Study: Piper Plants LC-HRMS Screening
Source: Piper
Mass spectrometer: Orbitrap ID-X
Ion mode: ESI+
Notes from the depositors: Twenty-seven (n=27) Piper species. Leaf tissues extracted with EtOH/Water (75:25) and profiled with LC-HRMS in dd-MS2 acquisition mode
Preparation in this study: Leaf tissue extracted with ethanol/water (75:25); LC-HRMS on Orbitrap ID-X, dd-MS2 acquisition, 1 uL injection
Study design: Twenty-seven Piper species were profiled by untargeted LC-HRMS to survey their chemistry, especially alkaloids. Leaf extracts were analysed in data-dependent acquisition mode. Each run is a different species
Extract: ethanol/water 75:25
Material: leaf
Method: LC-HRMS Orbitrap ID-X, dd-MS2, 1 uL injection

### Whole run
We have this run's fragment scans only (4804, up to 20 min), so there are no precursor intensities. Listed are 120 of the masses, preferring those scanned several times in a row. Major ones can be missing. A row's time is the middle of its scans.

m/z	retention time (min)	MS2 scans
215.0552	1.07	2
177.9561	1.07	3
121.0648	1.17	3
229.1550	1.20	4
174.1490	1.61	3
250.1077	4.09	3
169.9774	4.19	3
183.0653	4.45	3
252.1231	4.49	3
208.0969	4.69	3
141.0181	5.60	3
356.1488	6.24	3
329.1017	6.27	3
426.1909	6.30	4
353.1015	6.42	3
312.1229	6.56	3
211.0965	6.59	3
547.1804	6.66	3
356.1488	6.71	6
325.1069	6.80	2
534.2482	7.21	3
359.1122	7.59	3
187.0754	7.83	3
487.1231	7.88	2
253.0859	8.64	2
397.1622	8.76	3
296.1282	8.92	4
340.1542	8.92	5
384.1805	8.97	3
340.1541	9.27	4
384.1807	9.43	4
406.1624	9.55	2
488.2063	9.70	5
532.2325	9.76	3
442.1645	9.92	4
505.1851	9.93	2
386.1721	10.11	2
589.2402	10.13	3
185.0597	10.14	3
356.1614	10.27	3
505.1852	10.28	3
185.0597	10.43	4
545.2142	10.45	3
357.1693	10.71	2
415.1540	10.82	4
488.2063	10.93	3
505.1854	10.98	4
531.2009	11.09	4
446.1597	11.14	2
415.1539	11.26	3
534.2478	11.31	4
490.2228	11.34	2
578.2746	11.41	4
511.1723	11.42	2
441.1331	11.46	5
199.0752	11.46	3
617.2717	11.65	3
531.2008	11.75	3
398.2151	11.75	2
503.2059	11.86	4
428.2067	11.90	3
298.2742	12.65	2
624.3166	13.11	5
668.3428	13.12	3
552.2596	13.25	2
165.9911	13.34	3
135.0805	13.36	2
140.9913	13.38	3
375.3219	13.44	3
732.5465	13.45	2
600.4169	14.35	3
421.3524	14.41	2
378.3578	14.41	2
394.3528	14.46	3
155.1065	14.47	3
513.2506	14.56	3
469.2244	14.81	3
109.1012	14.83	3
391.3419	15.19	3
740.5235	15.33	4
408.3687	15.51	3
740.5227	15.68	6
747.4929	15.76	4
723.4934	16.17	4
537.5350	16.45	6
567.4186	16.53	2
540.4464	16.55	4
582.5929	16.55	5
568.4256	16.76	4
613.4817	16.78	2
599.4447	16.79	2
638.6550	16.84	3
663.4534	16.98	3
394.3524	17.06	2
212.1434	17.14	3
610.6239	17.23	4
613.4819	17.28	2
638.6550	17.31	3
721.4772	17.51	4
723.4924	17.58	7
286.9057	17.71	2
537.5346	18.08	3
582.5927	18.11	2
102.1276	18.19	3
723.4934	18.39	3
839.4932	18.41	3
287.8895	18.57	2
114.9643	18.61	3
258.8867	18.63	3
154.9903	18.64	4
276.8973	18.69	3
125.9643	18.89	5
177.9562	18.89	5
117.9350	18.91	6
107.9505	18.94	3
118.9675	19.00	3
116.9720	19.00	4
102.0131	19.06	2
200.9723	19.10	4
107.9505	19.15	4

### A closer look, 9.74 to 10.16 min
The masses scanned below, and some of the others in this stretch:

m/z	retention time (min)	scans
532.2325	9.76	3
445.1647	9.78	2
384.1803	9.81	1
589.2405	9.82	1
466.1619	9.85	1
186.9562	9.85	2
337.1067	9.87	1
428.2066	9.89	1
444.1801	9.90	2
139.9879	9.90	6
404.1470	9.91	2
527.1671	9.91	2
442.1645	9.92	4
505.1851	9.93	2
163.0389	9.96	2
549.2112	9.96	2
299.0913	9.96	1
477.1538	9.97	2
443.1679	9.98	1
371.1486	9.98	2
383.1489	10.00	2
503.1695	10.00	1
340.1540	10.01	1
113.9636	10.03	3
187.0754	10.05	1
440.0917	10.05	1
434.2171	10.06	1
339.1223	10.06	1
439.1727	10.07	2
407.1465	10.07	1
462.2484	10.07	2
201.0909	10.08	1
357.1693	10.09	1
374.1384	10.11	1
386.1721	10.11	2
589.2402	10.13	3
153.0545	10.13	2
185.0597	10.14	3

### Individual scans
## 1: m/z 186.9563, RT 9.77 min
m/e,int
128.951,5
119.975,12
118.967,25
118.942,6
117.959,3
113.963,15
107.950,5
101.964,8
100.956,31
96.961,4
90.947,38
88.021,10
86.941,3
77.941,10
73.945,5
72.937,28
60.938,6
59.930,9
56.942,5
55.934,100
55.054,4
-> Reads as inorganic or metal-containing ion. Estimated probability 0.80.

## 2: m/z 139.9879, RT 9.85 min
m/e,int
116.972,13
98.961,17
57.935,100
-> Reads as inorganic or metal-containing ion. Estimated probability 0.80.

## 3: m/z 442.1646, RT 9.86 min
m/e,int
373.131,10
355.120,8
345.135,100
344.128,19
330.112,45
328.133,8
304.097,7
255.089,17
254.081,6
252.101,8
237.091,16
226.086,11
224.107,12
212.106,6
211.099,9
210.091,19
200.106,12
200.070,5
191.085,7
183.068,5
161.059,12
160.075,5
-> Candidate ion formulas, none certain: C27H24NO5+ 0.87. If C27H24NO5+: fragment formulas: 344.128 C22H18NO3+, 330.112 C21H16NO3+, 328.133 C22H18NO2+, 304.097 C19H14NO3+, 254.081 C15H12NO3+, 252.101 C16H14NO2+, 237.091 C16H13O2+, 226.086 C14H12NO2+, 224.107 C15H14NO+, 212.106 C14H14NO+, 210.091 C14H12NO+, 200.106 C13H14NO+, 200.070 C12H10NO2+, 191.085 C15H11+, 161.059 C10H9O2+, 160.075 C10H10NO+. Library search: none.

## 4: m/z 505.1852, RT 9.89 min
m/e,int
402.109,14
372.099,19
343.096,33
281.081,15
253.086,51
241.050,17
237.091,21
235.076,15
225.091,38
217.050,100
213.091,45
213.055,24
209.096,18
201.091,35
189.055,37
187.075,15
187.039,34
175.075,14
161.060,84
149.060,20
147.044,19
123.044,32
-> Likely calcium adduct ion: CaC15H37N4O10S+. Estimated probability 0.60.

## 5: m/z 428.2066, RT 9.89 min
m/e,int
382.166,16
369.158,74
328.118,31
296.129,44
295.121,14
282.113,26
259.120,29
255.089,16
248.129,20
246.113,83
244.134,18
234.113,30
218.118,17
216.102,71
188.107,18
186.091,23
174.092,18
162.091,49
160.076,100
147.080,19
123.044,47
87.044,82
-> Best ion formula, uncertain: C24H30NO6+. Estimated probability 0.76.
Peak assignments:
87.044: C4H7O2+
123.044: C7H7O2+
147.080: C10H11O+
160.076: C10H10NO+
162.091: C10H12NO+
174.092: C11H12NO+
186.091: C12H12NO+
188.107: C12H14NO+
218.118: C13H16NO2+
234.113: C13H16NO3+
246.113: C14H16NO3+
255.089: C15H13NO3+•
259.120: C15H17NO3+•

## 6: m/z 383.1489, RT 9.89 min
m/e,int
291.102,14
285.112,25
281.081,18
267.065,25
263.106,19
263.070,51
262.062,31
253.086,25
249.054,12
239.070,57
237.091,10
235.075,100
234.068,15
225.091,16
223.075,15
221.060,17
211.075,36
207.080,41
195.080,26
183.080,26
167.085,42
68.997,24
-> Composition C22H23O6+; not identified further. Estimated probability 0.95.
Peak assignments:
68.997: C3HO2+
167.085: C13H11+
183.080: C13H11O+
195.080: C14H11O+
207.080: C15H11O+
211.075: C14H11O2+
221.060: C15H9O2+
223.075: C15H11O2+
225.091: C15H13O2+
234.068: C16H10O2+•
235.075: C16H11O2+
237.091: C16H13O2+
239.070: C15H11O3+
249.054: C16H9O3+
253.086: C16H13O3+
262.062: C17H10O3+•
263.070: C17H11O3+
263.106: C18H15O2+
267.065: C16H11O4+
281.081: C17H13O4+
285.112: C17H17O4+ (loss of C5H6O2)

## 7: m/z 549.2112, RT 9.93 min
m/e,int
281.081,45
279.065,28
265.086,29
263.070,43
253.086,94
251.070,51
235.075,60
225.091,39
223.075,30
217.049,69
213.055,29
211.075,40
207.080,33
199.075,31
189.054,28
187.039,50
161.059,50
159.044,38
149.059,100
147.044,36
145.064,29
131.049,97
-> Candidate ion formulas, none certain: C31H33O9+ 0.66. Top candidate: [M+H]+ of C31H32O9. If C31H33O9+: assigned ions: 281.081 C17H13O4+, 279.065 C17H11O4+, 265.086 C17H13O3+, 263.070 C17H11O3+, 253.086 C16H13O3+, 251.070 C16H11O3+, 235.075 C16H11O2+, 225.091 C15H13O2+, 223.075 C15H11O2+, 217.049 C12H9O4+, 213.055 C13H9O3+, 211.075 C14H11O2+, 207.080 C15H11O+, 199.075 C13H11O2+, 189.054 C11H9O3+, 187.039 C11H7O3+, 161.059 C10H9O2+, 159.044 C10H7O2+, 149.059 C9H9O2+, 147.044 C9H7O2+, 145.064 C10H9O+, 131.049 C9H7O+. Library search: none.

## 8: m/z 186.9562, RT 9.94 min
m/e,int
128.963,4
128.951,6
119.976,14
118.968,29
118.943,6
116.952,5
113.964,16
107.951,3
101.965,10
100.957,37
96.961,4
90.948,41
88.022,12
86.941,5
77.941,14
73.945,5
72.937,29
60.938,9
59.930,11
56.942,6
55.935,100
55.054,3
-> Reads as inorganic or metal-containing ion. Estimated probability 0.80.

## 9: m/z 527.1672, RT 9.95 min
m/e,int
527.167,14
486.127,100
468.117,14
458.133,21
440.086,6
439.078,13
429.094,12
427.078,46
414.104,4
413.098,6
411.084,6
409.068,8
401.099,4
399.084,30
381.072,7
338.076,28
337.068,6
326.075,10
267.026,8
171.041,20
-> Candidate ion formulas, none certain: C29H28NaO8+ 0.28. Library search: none.

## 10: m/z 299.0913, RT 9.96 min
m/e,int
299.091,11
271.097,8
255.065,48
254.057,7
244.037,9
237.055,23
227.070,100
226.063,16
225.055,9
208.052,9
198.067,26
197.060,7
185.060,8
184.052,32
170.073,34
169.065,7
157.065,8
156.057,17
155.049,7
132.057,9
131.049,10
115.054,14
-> Composition C17H15O5+; not identified further. Estimated probability 1.00.
Peak assignments:
115.054: C9H7+
131.049: C9H7O+
155.049: C11H7O+
156.057: C11H8O+•
157.065: C11H9O+
169.065: C12H9O+
170.073: C12H10O+•
184.052: C12H8O2+•
185.060: C12H9O2+
197.060: C13H9O2+
198.067: C13H10O2+•
225.055: C14H9O3+ (loss of C3H6O2)
226.063: C14H10O3+•
227.070: C14H11O3+ (loss of C3H4O2)
237.055: C15H9O3+ (loss of C2H6O2)
255.065: C15H11O4+ (loss of C2H4O)
271.097: C16H15O4+ (loss of CO)
299.091: C17H15O5+ precursor

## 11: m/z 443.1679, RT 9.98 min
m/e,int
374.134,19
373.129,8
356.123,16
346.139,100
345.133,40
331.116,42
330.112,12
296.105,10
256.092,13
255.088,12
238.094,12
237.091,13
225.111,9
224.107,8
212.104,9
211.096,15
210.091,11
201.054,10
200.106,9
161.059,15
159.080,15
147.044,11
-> Best ion formula, uncertain: C22H28NaO8+.

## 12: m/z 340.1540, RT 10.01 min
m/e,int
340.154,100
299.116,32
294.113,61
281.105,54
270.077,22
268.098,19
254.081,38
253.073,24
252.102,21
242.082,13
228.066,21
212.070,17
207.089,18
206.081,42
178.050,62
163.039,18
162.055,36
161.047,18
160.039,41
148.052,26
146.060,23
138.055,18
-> C20H22NO4+; most likely C20H21NO4 as [M+H]+. No structure assigned. Estimated probability 0.78.
Peak assignments:
138.055: C7H8NO2+
146.060: C9H8NO+
148.052: C9H8O2+•
160.039: C9H6NO2+
161.047: C9H7NO2+•
162.055: C9H8NO2+
163.039: C9H7O3+
178.050: C9H8NO3+
206.081: C11H12NO3+
207.089: C11H13NO3+•
212.070: C13H10NO2+
252.102: C16H14NO2+ (loss of C4H8O2)
253.073: C15H11NO3+•
254.081: C15H12NO3+ (loss of C5H10O)
340.154: C20H22NO4+ precursor

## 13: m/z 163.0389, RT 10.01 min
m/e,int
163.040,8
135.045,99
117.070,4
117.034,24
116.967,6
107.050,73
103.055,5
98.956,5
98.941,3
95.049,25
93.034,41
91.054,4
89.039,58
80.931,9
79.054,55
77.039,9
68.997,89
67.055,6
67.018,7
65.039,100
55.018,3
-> C9H7O3+; most likely C9H6O3 as [M+H]+. No structure assigned. Estimated probability 0.75.
Peak assignments:
65.039: C5H5+ (loss of C4H2O3)
67.018: C4H3O+ (loss of C5H4O2)
68.997: C3HO2+ (loss of C6H6O)
77.039: C6H5+ (loss of C3H2O3)
79.054: C6H7+ (loss of C3O3)
89.039: C7H5+ (loss of C2H2O3)
93.034: C6H5O+ (loss of C3H2O2)
107.050: C7H7O+ (loss of C2O2)
117.034: C8H5O+ (loss of CH2O2)
163.040: C9H7O3+ precursor

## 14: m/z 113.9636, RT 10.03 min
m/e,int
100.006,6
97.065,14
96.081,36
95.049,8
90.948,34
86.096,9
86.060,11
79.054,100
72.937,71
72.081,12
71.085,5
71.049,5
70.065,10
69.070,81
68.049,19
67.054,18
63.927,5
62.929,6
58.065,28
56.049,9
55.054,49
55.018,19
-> No confident formula. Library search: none.

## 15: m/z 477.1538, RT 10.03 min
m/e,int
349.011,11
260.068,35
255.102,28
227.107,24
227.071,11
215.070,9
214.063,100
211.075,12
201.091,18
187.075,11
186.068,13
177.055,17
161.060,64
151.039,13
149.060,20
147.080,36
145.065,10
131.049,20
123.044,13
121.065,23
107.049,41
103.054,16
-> Likely calcium adduct ion: CaC18H32N3O7Cl+. Estimated probability 0.62.

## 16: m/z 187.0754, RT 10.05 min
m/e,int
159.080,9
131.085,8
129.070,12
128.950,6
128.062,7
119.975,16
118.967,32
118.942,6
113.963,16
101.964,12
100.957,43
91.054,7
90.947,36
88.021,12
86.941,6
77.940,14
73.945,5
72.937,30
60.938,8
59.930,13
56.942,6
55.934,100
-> Reads as inorganic or metal-containing ion. Estimated probability 0.80.

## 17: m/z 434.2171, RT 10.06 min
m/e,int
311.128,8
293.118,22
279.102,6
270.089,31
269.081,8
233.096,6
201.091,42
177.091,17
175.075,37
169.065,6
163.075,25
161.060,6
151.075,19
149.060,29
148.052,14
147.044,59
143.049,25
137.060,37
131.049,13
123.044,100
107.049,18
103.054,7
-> C23H32NO7+; most likely C23H28O7 as [M+NH4]+. No structure assigned. Estimated probability 0.99.
Peak assignments:
103.054: C8H7+
107.049: C7H7O+
123.044: C7H7O2+
131.049: C9H7O+
137.060: C8H9O2+
143.049: C10H7O+
147.044: C9H7O2+
148.052: C9H8O2+•
149.060: C9H9O2+
151.075: C9H11O2+
161.060: C10H9O2+
163.075: C10H11O2+
169.065: C12H9O+
175.075: C11H11O2+
177.091: C11H13O2+
201.091: C13H13O2+
233.096: C17H13O+
270.089: C16H14O4+•

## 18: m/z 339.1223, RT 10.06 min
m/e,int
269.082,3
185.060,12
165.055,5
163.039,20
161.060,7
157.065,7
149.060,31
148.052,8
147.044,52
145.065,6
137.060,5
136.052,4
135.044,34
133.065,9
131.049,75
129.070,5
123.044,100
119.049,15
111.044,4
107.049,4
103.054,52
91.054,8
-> Best ion formula, uncertain: C20H19O5+. Estimated probability 0.78.
Peak assignments:
91.054: C7H7+
103.054: C8H7+
107.049: C7H7O+
111.044: C6H7O2+
119.049: C8H7O+
123.044: C7H7O2+
129.070: C10H9+
131.049: C9H7O+
133.065: C9H9O+
135.044: C8H7O2+
137.060: C8H9O2+
145.065: C10H9O+
147.044: C9H7O2+
149.060: C9H9O2+
157.065: C11H9O+
161.060: C10H9O2+
163.039: C9H7O3+
165.055: C9H9O3+
185.060: C12H9O2+

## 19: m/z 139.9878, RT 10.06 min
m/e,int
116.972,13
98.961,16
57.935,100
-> Reads as inorganic or metal-containing ion. Estimated probability 0.80.

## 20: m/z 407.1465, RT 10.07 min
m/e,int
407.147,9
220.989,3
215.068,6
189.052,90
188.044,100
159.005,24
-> Best ion formula, uncertain: C22H24NaO6+. Estimated probability 0.58.
Peak assignments:
159.005: C7H4NaO3+
188.044: C9H9NaO3+•
189.052: C9H10NaO3+
215.068: C11H12NaO3+
407.147: C22H24NaO6+ precursor
Possible structures for C22H24O6 [M+Na]+ (probability):
CCOc1cc(C=O)ccc1OCC=CCOc1ccc(C=O)cc1OCC (in silico), p=0.06
CCOc1cccc(C=O)c1OCC=CCOc1c(C=O)cccc1OCC (in silico), p=0.05
something else, p=0.89

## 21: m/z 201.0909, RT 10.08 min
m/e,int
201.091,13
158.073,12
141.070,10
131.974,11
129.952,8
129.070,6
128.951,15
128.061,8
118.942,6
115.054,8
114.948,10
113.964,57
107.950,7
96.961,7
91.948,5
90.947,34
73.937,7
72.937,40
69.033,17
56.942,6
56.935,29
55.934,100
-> Best ion formula, uncertain: C13H13O2+. Another ion of the same compound would help confirm this. Much of the strong signal is not assigned to this ion.

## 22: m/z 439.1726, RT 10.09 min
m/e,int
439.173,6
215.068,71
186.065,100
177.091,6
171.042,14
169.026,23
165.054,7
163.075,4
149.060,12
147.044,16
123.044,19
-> Comes out with scan 17, and the two masses fit one molecule, C23H28O7, as [M+NH4]+ there and [M+Na]+ here. The ion is then C23H28NaO7+.
Peak assignments:
123.044: C7H7O2+
147.044: C9H7O2+
149.060: C9H9O2+
165.054: C9H9O3+
169.026: C9H6NaO2+
171.042: C9H8NaO2+
177.091: C11H13O2+
186.065: C10H11NaO2+•
215.068: C11H12NaO3+
439.173: C23H28NaO7+ precursor

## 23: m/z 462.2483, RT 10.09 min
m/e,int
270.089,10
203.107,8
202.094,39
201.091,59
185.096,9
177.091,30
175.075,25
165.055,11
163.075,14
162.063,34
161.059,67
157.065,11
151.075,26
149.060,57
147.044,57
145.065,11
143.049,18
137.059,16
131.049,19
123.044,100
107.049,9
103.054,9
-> C25H36NO7+; most likely C25H32O7 as [M+NH4]+. No structure assigned. Estimated probability 0.76.
Peak assignments:
103.054: C8H7+
107.049: C7H7O+
123.044: C7H7O2+
131.049: C9H7O+
137.059: C8H9O2+
143.049: C10H7O+
145.065: C10H9O+
147.044: C9H7O2+
149.060: C9H9O2+
151.075: C9H11O2+
157.065: C11H9O+
161.059: C10H9O2+
163.075: C10H11O2+
165.055: C9H9O3+
175.075: C11H11O2+
177.091: C11H13O2+
185.096: C13H13O+
201.091: C13H13O2+
203.107: C13H15O2+

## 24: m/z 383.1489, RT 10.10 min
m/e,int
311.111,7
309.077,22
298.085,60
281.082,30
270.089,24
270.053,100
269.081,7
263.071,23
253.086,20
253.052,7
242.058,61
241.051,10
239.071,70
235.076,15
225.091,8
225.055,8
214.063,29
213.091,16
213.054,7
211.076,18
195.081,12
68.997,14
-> C22H23O6+; most likely C22H22O6 as [M+H]+. No structure assigned.

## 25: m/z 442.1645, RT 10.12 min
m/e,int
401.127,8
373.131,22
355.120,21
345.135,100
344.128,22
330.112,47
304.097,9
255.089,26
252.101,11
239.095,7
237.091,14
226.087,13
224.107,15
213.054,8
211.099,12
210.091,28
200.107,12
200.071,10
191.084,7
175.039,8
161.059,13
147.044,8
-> Candidate ion formulas, none certain: C27H24NO5+ 0.60; C19H28N3O7S+ 0.37. If C27H24NO5+: assigned ions: 344.128 C22H18NO3+, 330.112 C21H16NO3+, 304.097 C19H14NO3+, 252.101 C16H14NO2+, 237.091 C16H13O2+, 226.087 C14H12NO2+, 224.107 C15H14NO+, 213.054 C13H9O3+, 210.091 C14H12NO+, 200.107 C13H14NO+, 200.071 C12H10NO2+, 191.084 C15H11+, 175.039 C10H7O3+, 161.059 C10H9O2+, 147.044 C9H7O2+. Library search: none.

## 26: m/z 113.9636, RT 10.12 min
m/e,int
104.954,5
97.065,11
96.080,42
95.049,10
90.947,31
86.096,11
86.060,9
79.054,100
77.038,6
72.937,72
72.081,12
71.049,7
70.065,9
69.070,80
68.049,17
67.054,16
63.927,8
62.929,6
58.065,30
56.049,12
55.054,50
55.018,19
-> No confident formula. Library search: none.

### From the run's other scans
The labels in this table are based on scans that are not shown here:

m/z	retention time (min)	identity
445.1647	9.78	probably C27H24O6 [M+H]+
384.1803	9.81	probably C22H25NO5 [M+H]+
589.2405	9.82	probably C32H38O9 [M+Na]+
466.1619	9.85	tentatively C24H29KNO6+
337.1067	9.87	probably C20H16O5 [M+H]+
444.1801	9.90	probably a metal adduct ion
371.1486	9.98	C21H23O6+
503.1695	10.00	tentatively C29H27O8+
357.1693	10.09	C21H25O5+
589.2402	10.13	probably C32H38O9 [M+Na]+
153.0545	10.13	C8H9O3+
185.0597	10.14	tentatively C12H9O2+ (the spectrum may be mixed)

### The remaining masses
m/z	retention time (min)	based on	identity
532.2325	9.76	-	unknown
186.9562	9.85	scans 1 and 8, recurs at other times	probably an inorganic or metal-containing ion (perhaps background, or a peak's tail)
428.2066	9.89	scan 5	tentatively C24H30NO6+
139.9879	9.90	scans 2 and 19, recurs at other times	probably an inorganic or metal-containing ion (perhaps background, or a peak's tail)
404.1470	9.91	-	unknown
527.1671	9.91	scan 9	unknown
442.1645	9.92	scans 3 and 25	unknown
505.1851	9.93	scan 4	probably a calcium adduct ion
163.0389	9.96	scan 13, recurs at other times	probably C9H6O3 [M+H]+ (perhaps background, or a peak's tail)
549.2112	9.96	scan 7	unknown
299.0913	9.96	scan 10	C17H15O5+
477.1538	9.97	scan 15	probably a calcium adduct ion
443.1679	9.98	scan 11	tentatively C22H28NaO8+
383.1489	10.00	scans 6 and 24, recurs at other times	probably C22H22O6 [M+H]+ (perhaps background, or a peak's tail)
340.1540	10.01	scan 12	probably C20H21NO4 [M+H]+
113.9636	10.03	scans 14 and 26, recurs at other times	unknown (perhaps background, or a peak's tail)
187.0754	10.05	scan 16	probably an inorganic or metal-containing ion
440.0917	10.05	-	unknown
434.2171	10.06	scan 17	probably C23H28O7 [M+NH4]+
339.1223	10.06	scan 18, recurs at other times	tentatively C20H19O5+ (perhaps background, or a peak's tail)
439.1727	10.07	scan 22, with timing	probably [M+Na]+ of the molecule that gives 434.2171 (C23H28O7)
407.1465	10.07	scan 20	tentatively C22H24NaO6+
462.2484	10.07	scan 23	probably C25H32O7 [M+NH4]+
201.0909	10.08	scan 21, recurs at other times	tentatively C13H13O2+ (the spectrum may be mixed) (perhaps background, or a peak's tail)
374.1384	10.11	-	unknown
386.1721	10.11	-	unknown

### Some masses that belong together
- At 10.06 min, 2 masses probably come from one molecule, C23H28O7: 434.2171 [M+NH4]+ and 439.1727 [M+Na]+.